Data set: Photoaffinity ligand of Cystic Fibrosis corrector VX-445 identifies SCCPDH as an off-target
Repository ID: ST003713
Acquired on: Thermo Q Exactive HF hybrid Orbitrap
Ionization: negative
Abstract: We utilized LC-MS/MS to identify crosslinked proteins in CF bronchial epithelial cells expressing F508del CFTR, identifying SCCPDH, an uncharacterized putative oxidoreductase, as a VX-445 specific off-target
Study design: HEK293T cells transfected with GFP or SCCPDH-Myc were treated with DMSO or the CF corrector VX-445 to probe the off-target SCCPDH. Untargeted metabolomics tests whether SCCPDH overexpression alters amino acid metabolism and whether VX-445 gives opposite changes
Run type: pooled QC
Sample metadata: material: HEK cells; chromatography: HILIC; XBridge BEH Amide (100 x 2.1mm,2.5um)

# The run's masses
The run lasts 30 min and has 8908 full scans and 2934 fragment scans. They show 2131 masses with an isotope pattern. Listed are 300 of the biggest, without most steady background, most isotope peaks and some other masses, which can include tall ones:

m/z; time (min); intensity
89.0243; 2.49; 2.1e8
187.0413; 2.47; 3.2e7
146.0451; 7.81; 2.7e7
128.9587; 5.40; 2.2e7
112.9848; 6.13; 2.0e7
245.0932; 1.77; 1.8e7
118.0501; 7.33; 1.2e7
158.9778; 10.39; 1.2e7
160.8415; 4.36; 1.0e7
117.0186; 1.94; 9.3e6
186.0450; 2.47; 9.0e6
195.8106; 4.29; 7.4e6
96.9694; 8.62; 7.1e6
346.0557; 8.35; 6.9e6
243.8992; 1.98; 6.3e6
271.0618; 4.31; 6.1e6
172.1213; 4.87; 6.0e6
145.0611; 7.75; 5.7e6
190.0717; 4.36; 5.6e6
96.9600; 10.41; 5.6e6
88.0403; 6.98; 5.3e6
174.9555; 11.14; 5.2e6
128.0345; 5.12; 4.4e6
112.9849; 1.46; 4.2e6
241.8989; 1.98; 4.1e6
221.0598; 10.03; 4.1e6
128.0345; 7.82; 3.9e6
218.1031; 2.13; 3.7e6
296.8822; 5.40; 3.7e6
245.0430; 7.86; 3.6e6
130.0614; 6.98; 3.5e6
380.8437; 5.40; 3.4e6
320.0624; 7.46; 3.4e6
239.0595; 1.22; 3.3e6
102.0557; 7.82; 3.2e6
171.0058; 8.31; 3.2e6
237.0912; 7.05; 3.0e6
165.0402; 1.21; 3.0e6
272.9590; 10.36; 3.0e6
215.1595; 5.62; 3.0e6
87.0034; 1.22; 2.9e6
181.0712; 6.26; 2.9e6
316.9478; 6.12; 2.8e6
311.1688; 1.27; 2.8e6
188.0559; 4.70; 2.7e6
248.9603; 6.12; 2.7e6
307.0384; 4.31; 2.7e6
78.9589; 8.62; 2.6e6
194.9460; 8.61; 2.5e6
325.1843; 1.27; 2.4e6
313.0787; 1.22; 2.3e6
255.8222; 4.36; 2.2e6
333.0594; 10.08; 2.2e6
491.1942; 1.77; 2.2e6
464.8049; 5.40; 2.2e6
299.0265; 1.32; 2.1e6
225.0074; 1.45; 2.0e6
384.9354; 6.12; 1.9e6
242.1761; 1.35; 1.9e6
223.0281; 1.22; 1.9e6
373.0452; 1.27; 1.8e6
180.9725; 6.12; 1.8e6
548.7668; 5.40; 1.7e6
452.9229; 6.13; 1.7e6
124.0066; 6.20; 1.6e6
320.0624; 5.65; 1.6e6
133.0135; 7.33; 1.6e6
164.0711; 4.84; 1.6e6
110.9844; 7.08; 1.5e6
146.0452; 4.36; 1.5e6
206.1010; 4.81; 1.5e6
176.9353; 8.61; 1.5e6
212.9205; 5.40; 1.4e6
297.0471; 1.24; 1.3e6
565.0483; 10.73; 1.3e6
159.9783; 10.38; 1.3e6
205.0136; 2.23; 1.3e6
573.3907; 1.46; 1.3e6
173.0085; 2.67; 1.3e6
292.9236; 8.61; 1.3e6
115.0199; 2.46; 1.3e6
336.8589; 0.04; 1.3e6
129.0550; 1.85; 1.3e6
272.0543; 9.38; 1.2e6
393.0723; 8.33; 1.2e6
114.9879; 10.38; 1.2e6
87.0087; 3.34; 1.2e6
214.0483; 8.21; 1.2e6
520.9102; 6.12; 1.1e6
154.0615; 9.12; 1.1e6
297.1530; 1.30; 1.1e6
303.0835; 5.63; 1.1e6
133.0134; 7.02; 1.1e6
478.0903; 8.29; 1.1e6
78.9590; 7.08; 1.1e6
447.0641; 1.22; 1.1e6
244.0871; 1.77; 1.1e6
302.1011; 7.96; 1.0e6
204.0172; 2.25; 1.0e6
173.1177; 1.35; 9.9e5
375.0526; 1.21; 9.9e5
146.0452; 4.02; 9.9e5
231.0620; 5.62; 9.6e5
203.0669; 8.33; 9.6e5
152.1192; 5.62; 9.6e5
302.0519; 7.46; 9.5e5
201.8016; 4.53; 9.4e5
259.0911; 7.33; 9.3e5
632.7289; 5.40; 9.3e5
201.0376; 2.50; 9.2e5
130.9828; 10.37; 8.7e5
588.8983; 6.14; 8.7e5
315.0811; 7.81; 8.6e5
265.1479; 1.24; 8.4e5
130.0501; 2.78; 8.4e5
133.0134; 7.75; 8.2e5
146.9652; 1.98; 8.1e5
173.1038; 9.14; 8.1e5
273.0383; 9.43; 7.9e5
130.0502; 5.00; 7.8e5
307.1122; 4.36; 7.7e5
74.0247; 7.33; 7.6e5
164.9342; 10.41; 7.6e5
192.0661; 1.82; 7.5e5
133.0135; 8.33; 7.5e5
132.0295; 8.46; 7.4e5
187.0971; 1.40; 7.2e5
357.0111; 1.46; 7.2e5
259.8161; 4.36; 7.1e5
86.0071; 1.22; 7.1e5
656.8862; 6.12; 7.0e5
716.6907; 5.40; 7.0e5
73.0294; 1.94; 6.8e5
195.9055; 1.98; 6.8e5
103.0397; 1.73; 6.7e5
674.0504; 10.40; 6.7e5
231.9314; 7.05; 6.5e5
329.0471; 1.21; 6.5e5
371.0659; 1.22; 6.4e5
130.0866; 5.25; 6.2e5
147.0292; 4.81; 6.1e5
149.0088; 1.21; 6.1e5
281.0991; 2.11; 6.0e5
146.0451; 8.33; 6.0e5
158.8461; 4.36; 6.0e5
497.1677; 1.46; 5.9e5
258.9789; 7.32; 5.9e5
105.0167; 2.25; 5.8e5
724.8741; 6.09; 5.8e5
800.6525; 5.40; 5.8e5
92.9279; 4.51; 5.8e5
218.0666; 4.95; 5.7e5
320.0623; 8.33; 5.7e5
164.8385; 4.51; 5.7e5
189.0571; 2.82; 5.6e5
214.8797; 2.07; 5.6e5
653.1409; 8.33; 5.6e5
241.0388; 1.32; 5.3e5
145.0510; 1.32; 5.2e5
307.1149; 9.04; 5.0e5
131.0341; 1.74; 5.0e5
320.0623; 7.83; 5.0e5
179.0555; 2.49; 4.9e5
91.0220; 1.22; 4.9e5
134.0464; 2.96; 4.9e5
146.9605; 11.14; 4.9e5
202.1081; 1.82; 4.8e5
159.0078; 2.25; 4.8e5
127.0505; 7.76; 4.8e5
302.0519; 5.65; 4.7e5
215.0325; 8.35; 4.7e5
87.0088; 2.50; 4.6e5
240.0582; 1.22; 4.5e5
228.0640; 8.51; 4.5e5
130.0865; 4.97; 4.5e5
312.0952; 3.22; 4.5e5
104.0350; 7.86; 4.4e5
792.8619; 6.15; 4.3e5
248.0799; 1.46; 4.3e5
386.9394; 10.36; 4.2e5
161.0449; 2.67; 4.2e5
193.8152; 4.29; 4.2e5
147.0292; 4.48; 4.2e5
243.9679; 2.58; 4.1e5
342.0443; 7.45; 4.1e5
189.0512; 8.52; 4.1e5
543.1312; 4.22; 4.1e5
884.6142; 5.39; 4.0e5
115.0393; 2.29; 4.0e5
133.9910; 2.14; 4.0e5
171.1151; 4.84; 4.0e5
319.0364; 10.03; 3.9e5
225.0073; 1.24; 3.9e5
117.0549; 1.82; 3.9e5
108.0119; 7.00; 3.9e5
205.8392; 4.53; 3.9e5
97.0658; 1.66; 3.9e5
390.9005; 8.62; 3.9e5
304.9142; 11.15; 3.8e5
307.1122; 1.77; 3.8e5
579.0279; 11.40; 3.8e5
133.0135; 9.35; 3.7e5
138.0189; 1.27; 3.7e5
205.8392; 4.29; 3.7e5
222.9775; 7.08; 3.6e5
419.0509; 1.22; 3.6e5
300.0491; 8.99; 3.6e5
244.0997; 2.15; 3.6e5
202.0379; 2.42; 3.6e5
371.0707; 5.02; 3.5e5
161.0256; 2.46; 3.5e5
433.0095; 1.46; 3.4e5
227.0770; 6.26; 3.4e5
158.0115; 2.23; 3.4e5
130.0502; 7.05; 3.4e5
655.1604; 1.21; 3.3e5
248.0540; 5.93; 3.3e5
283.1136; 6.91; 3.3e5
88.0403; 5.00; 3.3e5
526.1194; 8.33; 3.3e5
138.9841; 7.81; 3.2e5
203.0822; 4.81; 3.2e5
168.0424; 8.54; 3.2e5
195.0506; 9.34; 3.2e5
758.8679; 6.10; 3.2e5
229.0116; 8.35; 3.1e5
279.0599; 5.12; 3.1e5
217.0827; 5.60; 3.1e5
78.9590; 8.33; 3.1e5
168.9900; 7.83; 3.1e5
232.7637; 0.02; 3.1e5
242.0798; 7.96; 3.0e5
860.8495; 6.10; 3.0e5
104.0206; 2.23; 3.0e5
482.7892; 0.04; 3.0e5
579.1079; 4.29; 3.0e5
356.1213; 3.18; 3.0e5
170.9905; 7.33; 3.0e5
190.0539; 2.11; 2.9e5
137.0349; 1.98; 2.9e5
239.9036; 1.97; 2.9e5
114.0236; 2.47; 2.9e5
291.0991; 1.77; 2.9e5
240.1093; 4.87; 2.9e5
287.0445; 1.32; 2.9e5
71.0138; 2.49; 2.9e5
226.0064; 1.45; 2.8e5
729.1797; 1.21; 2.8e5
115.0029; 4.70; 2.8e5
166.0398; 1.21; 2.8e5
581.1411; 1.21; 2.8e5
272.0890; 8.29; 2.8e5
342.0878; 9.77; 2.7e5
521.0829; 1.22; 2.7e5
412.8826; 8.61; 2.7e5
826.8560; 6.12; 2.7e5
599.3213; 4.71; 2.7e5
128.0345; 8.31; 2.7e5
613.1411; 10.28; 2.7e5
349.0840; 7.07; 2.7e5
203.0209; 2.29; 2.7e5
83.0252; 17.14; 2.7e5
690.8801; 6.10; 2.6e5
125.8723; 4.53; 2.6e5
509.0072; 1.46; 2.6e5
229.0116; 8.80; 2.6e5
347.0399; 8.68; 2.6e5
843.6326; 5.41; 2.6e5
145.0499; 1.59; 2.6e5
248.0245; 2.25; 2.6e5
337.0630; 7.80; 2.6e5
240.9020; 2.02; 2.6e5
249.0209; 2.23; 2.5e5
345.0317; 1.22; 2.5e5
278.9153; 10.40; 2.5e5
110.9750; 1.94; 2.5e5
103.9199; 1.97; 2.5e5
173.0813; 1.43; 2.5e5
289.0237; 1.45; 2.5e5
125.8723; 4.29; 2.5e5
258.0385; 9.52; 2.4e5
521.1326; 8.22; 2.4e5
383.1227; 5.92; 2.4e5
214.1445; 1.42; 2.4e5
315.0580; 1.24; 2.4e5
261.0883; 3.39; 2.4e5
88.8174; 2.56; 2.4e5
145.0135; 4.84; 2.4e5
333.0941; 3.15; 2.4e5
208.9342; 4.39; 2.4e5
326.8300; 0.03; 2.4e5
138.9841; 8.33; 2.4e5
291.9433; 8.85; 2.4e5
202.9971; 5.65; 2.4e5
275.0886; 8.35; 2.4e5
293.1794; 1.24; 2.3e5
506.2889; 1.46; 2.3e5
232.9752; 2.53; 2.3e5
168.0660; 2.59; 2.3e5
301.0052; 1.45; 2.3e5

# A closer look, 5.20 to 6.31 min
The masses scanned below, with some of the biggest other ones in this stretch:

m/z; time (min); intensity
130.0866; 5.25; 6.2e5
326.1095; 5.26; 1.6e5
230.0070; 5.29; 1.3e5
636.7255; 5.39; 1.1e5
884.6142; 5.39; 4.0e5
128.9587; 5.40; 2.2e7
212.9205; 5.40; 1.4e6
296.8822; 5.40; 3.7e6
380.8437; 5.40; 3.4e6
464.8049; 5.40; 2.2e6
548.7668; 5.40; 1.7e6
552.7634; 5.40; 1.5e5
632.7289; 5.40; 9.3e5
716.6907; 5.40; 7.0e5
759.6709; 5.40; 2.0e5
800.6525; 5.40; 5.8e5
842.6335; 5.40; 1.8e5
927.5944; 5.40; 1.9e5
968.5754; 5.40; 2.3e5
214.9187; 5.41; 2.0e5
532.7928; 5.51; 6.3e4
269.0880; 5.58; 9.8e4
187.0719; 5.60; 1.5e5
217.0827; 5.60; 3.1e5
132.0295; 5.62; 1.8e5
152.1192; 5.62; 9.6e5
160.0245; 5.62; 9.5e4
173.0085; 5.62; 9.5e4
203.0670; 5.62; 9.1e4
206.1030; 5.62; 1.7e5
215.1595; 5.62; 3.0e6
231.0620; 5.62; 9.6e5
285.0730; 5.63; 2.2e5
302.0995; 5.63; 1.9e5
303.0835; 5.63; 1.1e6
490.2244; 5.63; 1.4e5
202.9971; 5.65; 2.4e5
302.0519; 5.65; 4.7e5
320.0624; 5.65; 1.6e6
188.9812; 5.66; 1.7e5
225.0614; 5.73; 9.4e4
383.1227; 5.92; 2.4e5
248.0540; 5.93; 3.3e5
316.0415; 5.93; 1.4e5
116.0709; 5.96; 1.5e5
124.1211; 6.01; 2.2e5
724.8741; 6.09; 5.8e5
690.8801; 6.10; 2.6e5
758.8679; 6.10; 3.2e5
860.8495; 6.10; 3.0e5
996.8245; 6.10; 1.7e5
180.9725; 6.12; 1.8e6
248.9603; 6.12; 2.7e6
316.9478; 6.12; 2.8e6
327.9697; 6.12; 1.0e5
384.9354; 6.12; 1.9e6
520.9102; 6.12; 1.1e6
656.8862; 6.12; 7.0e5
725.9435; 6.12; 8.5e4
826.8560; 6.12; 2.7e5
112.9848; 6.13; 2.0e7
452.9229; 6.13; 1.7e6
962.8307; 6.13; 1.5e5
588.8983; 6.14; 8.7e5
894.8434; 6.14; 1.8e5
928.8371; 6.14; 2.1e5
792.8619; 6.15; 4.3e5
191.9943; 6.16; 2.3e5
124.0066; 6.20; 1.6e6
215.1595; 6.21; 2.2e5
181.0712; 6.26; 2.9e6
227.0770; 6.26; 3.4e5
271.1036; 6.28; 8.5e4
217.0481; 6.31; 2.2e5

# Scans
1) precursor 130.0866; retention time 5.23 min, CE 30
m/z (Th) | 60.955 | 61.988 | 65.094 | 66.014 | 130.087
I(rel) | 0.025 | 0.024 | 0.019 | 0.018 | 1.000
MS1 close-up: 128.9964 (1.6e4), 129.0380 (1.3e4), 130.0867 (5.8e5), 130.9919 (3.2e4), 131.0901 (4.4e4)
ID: Tentative composition C6H12NO2-.

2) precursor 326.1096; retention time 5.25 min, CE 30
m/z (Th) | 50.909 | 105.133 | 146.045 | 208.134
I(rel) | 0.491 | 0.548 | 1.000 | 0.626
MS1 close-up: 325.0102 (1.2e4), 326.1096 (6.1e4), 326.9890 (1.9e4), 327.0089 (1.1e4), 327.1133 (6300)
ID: Tentative composition C11H20NO10-. This ion alone may not settle the call. Much of the strong signal is not assigned to this ion.

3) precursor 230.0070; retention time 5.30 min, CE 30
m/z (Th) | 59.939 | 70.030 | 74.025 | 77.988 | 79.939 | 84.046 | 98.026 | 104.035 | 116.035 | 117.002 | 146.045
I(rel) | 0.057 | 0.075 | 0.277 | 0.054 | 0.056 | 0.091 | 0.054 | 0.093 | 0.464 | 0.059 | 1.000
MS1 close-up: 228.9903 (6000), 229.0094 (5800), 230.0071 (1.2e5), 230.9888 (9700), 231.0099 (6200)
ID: No confident formula. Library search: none.

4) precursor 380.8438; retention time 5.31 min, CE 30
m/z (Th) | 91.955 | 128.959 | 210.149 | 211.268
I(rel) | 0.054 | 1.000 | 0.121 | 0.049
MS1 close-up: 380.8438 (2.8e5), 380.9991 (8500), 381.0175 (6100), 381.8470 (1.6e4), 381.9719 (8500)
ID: Likely inorganic or metal-containing ion.

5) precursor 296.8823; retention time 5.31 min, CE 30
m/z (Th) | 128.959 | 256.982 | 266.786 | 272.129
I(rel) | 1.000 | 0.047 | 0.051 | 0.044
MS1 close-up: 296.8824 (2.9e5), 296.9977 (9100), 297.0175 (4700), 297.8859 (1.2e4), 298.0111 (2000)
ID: Likely inorganic or metal-containing ion.

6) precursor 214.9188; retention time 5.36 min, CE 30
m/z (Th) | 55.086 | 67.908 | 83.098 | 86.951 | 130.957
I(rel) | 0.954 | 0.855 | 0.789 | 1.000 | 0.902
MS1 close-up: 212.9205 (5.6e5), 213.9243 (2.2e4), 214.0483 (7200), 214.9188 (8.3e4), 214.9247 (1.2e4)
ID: Likely inorganic or metal-containing ion.

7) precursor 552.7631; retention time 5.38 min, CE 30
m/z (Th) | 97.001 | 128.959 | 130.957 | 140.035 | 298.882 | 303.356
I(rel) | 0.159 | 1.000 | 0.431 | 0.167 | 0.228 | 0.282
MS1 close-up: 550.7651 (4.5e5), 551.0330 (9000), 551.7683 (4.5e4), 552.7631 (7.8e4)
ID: Likely inorganic or metal-containing ion.

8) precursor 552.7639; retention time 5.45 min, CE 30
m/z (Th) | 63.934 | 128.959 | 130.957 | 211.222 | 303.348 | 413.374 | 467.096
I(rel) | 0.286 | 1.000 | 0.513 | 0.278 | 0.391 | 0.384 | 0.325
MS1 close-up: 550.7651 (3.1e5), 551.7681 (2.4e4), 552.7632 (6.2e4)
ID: Likely inorganic or metal-containing ion. This scan alone may not settle the call.

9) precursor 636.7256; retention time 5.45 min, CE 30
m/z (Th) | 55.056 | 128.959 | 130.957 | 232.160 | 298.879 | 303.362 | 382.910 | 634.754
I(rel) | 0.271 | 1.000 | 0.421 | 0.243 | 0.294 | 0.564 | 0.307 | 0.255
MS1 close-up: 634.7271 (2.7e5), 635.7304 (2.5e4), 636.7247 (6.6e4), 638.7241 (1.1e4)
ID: Likely inorganic or metal-containing ion.

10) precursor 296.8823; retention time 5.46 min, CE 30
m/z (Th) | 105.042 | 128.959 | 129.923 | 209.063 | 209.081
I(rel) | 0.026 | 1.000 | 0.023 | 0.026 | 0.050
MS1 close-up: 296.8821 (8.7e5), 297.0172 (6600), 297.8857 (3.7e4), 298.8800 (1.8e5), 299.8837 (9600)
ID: Likely inorganic or metal-containing ion.

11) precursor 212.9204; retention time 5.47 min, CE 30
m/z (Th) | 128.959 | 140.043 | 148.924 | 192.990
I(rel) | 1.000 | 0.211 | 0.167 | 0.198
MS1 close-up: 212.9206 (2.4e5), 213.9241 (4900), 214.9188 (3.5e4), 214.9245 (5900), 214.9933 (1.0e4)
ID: Likely inorganic or metal-containing ion.

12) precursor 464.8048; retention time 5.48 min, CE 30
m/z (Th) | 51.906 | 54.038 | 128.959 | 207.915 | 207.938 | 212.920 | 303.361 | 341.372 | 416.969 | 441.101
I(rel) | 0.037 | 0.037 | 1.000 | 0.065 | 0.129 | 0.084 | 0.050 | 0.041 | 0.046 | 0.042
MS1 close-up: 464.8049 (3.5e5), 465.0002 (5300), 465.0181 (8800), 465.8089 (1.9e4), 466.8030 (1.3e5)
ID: Likely inorganic or metal-containing ion.

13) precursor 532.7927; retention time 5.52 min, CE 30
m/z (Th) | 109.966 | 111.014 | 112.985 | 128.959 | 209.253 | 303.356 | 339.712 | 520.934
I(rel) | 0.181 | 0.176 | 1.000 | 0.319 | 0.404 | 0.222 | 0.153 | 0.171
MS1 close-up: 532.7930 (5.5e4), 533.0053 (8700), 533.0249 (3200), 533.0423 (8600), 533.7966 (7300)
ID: Likely inorganic or metal-containing ion.

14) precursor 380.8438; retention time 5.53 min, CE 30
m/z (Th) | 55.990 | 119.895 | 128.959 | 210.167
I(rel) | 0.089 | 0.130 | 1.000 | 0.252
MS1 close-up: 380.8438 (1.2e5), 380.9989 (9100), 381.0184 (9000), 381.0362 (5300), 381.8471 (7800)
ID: Likely inorganic or metal-containing ion.

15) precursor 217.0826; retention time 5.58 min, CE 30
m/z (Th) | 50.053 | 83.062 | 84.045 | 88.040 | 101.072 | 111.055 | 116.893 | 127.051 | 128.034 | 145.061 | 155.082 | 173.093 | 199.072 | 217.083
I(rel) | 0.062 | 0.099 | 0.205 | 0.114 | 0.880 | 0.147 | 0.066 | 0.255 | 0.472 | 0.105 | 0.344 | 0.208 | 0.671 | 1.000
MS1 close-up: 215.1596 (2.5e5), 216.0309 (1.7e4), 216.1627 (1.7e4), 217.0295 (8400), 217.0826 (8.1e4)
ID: [M-H]- of C8H14N2O5; best candidate, uncertain: N-lactoylglutamine, CC(O)C(=O)NC(CCC(N)=O)C(=O)O. Class: Carboxylic acids and derivatives.
Peaks:
- 83.062: C4H7N2-
- 84.045: C4H6NO-
- 88.040: C3H6NO2-
- 101.072: C4H9N2O-
- 111.055: C5H7N2O-
- 127.051: C5H7N2O2-
- 128.034: C5H6NO3-
- 145.061: C5H9N2O3-
- 155.082: C7H11N2O2-
- 173.093: C7H13N2O3-
- 199.072: C8H11N2O4-
- 217.083: C8H13N2O5- (precursor)
Possible structures for C8H14N2O5 [M-H]- (probability):
- 68% N-lactoylglutamine, CC(O)C(=O)NC(CCC(N)=O)C(=O)O
- 32% something else

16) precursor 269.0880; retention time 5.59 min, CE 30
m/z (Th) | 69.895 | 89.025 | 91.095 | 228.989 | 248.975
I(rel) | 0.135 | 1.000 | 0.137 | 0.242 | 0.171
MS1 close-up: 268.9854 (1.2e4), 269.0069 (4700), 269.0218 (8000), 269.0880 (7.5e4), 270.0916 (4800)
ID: Tentative composition C9H17O9-.
Peaks:
- 89.025: C3H5O3-

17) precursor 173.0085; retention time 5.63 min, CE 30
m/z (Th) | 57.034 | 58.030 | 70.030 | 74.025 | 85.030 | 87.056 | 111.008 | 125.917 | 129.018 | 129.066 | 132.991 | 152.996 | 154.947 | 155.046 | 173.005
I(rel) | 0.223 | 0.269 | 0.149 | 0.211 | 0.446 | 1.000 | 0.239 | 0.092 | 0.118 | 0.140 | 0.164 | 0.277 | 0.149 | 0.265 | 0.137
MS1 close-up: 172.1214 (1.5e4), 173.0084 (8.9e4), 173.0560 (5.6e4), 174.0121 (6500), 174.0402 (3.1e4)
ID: Ion C6H5O6-, likely [M-H]- of C6H6O6; structure open. Much of the strong signal is not assigned to this ion.

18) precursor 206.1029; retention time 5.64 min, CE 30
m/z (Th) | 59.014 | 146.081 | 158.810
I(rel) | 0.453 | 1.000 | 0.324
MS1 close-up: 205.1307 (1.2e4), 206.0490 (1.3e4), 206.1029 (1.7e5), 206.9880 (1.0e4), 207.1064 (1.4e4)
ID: Tentative composition C8H16NO5-.
Peaks:
- 59.014: C2H3O2-
- 146.081: C6H12NO3-

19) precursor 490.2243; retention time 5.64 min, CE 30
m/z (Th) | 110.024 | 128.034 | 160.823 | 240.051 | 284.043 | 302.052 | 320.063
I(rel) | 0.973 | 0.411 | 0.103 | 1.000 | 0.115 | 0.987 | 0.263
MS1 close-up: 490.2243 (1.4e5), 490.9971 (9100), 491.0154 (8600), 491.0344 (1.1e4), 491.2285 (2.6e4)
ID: Tentative formulas, best first: C22H37NO9P- 0.24. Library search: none.

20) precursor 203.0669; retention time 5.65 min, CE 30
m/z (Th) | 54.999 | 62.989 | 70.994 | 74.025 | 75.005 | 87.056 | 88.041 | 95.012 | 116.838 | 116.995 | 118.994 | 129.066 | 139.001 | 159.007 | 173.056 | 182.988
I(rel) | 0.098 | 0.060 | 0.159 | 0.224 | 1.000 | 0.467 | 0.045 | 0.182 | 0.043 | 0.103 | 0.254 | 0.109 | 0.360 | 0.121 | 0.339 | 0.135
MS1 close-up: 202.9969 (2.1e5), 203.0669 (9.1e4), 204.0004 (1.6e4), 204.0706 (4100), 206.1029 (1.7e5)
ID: Composition C7H11N2O5-; not identified further. Much of the strong signal is not assigned to this ion. The spectrum may be mixed.

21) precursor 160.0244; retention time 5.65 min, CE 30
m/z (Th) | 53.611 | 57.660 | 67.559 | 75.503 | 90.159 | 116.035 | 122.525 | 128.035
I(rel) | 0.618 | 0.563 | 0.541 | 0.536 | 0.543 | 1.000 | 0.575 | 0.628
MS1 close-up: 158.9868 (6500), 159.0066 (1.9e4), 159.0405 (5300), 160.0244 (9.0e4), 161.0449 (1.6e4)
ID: Composition C5H6NO5-; not identified further. This scan alone may not settle the call. Much of the strong signal is not assigned to this ion.

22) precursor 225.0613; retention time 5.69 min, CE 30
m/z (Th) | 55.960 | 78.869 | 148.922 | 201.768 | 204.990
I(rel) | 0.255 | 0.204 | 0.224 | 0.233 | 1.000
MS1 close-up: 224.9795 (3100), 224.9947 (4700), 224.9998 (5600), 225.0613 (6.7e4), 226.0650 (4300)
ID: Tentative composition C7H13O8-. Much of the strong signal is not assigned to this ion.

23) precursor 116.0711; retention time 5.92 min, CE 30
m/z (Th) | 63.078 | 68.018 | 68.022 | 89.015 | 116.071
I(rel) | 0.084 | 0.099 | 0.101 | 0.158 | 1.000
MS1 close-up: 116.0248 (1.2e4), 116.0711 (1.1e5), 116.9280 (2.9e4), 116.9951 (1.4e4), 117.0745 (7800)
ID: Tentative composition C5H10NO2-.

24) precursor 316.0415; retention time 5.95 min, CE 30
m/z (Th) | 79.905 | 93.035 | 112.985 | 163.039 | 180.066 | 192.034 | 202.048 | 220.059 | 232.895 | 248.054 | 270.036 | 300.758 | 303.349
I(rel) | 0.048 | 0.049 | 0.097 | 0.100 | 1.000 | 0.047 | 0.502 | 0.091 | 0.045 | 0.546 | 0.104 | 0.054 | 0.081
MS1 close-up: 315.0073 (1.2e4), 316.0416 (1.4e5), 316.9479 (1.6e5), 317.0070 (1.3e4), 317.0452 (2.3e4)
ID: Losses from the precursor: CH2O2 to 270.036. Tentative formulas, best first: C11H14N3O4S2- 0.11. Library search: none.

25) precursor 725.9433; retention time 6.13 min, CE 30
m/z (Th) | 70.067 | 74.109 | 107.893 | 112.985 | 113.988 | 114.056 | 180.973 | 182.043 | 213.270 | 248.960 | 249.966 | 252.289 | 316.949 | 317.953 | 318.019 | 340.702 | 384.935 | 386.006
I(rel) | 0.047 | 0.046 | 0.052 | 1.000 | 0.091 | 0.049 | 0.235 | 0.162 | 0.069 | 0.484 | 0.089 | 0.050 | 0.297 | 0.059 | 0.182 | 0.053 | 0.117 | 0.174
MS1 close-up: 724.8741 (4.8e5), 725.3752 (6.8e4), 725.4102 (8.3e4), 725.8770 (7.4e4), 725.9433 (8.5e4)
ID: Reads as salt cluster ion (C14H17NO20Na9-). The spectrum may be mixed.

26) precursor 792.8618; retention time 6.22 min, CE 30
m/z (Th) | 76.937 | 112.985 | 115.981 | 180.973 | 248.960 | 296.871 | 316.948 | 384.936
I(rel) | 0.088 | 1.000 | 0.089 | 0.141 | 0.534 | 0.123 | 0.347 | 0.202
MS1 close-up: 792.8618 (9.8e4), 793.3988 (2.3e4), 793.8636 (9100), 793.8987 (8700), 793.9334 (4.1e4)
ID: Reads as salt cluster ion (C12H8O20F6Na9-).

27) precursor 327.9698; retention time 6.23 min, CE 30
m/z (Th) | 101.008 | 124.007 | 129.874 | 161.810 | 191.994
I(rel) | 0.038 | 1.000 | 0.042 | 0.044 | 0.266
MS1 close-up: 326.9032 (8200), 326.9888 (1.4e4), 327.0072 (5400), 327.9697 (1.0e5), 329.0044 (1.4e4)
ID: Tentative formulas, best first: C10H6N3O6S2- 0.70. Top candidate: [M-H]- of C10H7N3O6S2. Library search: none.

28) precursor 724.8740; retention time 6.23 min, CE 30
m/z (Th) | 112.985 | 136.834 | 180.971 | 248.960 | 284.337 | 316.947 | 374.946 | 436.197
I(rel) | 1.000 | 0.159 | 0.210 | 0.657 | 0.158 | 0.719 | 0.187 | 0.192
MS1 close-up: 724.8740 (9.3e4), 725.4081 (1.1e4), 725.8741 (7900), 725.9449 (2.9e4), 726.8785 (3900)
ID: Reads as salt cluster ion (C11H7O18F6Na8-).

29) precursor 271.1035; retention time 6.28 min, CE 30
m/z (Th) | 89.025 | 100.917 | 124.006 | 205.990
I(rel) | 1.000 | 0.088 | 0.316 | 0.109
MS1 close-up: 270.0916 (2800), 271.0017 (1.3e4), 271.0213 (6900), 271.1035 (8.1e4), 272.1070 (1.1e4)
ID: Tentative composition C9H19O9-.
Peaks:
- 89.025: C3H5O3-

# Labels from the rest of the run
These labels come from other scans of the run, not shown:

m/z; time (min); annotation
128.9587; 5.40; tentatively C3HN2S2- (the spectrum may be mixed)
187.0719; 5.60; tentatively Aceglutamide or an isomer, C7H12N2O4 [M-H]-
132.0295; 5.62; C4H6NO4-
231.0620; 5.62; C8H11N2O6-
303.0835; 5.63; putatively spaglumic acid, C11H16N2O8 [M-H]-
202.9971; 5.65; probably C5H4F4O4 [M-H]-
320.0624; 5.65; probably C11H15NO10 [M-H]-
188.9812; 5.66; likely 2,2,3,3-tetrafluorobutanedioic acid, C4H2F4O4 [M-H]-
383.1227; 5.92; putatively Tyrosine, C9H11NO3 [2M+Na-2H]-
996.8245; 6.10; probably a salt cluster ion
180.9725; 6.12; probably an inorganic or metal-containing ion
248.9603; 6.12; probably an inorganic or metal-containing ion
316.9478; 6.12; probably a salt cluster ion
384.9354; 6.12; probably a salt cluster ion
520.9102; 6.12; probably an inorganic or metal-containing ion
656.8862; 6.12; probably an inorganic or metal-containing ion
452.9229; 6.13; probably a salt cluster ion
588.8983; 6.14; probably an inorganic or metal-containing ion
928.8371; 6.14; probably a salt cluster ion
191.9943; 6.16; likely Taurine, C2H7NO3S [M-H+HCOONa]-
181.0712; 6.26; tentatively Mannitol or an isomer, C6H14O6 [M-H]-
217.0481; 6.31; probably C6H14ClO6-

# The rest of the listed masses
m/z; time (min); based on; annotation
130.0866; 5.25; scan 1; tentatively C6H12NO2-
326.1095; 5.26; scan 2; tentatively C11H20NO10- (the spectrum may be mixed)
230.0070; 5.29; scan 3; no label
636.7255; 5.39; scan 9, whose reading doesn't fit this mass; no label
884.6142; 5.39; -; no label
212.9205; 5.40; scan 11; probably an inorganic or metal-containing ion
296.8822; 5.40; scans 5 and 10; probably an inorganic or metal-containing ion
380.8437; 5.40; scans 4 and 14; probably an inorganic or metal-containing ion
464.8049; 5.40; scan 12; probably an inorganic or metal-containing ion
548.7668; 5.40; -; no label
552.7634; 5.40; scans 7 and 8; probably an inorganic or metal-containing ion
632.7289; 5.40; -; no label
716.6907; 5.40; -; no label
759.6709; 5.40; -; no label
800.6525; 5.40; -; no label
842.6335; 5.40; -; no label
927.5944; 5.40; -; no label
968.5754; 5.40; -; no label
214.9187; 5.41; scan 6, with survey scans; probably an isotope peak of 212.9205
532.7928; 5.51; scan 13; probably an inorganic or metal-containing ion
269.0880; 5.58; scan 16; tentatively C9H17O9-
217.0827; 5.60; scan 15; tentatively N-lactoylglutamine, C8H14N2O5 [M-H]-
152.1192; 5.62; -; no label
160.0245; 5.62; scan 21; probably C5H6NO5- (the spectrum may be mixed)
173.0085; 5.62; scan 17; probably C6H6O6 [M-H]- (the spectrum may be mixed)
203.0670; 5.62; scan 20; probably C7H11N2O5- (the spectrum may be mixed)
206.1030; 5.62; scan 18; tentatively C8H16NO5-
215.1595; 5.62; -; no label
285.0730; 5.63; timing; probably [M-H-H2O]- of the molecule that gives 303.0835 (putatively spaglumic acid)
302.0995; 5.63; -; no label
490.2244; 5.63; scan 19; no label
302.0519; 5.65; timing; probably [M-H-H2O]- of the molecule that gives 320.0624 (C11H15NO10)
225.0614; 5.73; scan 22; tentatively C7H13O8- (the spectrum may be mixed)
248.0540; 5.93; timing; probably [M-H+HCOONa]- of the molecule that gives 383.1227 (putatively Tyrosine)
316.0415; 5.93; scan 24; no label
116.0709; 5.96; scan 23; tentatively C5H10NO2-
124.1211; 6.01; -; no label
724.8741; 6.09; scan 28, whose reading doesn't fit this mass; no label
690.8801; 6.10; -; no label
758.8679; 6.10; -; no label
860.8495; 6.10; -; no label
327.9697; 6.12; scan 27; no label
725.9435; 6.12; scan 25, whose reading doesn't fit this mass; no label
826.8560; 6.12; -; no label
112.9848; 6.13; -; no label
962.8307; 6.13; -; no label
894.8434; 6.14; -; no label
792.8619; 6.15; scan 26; probably a salt cluster ion
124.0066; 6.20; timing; probably [M-H]- of the molecule that gives 191.9943 (likely Taurine)
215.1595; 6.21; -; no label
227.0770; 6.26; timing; probably [M+HCOO]- of the molecule that gives 181.0712 (tentatively Mannitol or an isomer)
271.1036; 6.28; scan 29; tentatively C9H19O9-

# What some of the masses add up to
- At 5.63 min, 2 masses probably come from one molecule, putatively spaglumic acid (C11H16N2O8): 303.0835 [M-H]- and 285.0730 [M-H-H2O]-.
- At 5.65 min, 2 masses probably come from one molecule, C11H15NO10: 320.0624 [M-H]- and 302.0519 [M-H-H2O]-.
- At 5.92 min, 2 masses probably come from one molecule, putatively Tyrosine (C9H11NO3): 383.1227 [2M+Na-2H]- and 248.0540 [M-H+HCOONa]-.
- At 6.16 min, 2 masses probably come from one molecule, likely Taurine (C2H7NO3S): 191.9943 [M-H+HCOONa]- and 124.0066 [M-H]-.
- At 6.26 min, 2 masses probably come from one molecule, tentatively Mannitol or an isomer (C6H14O6): 181.0712 [M-H]- and 227.0770 [M+HCOO]-.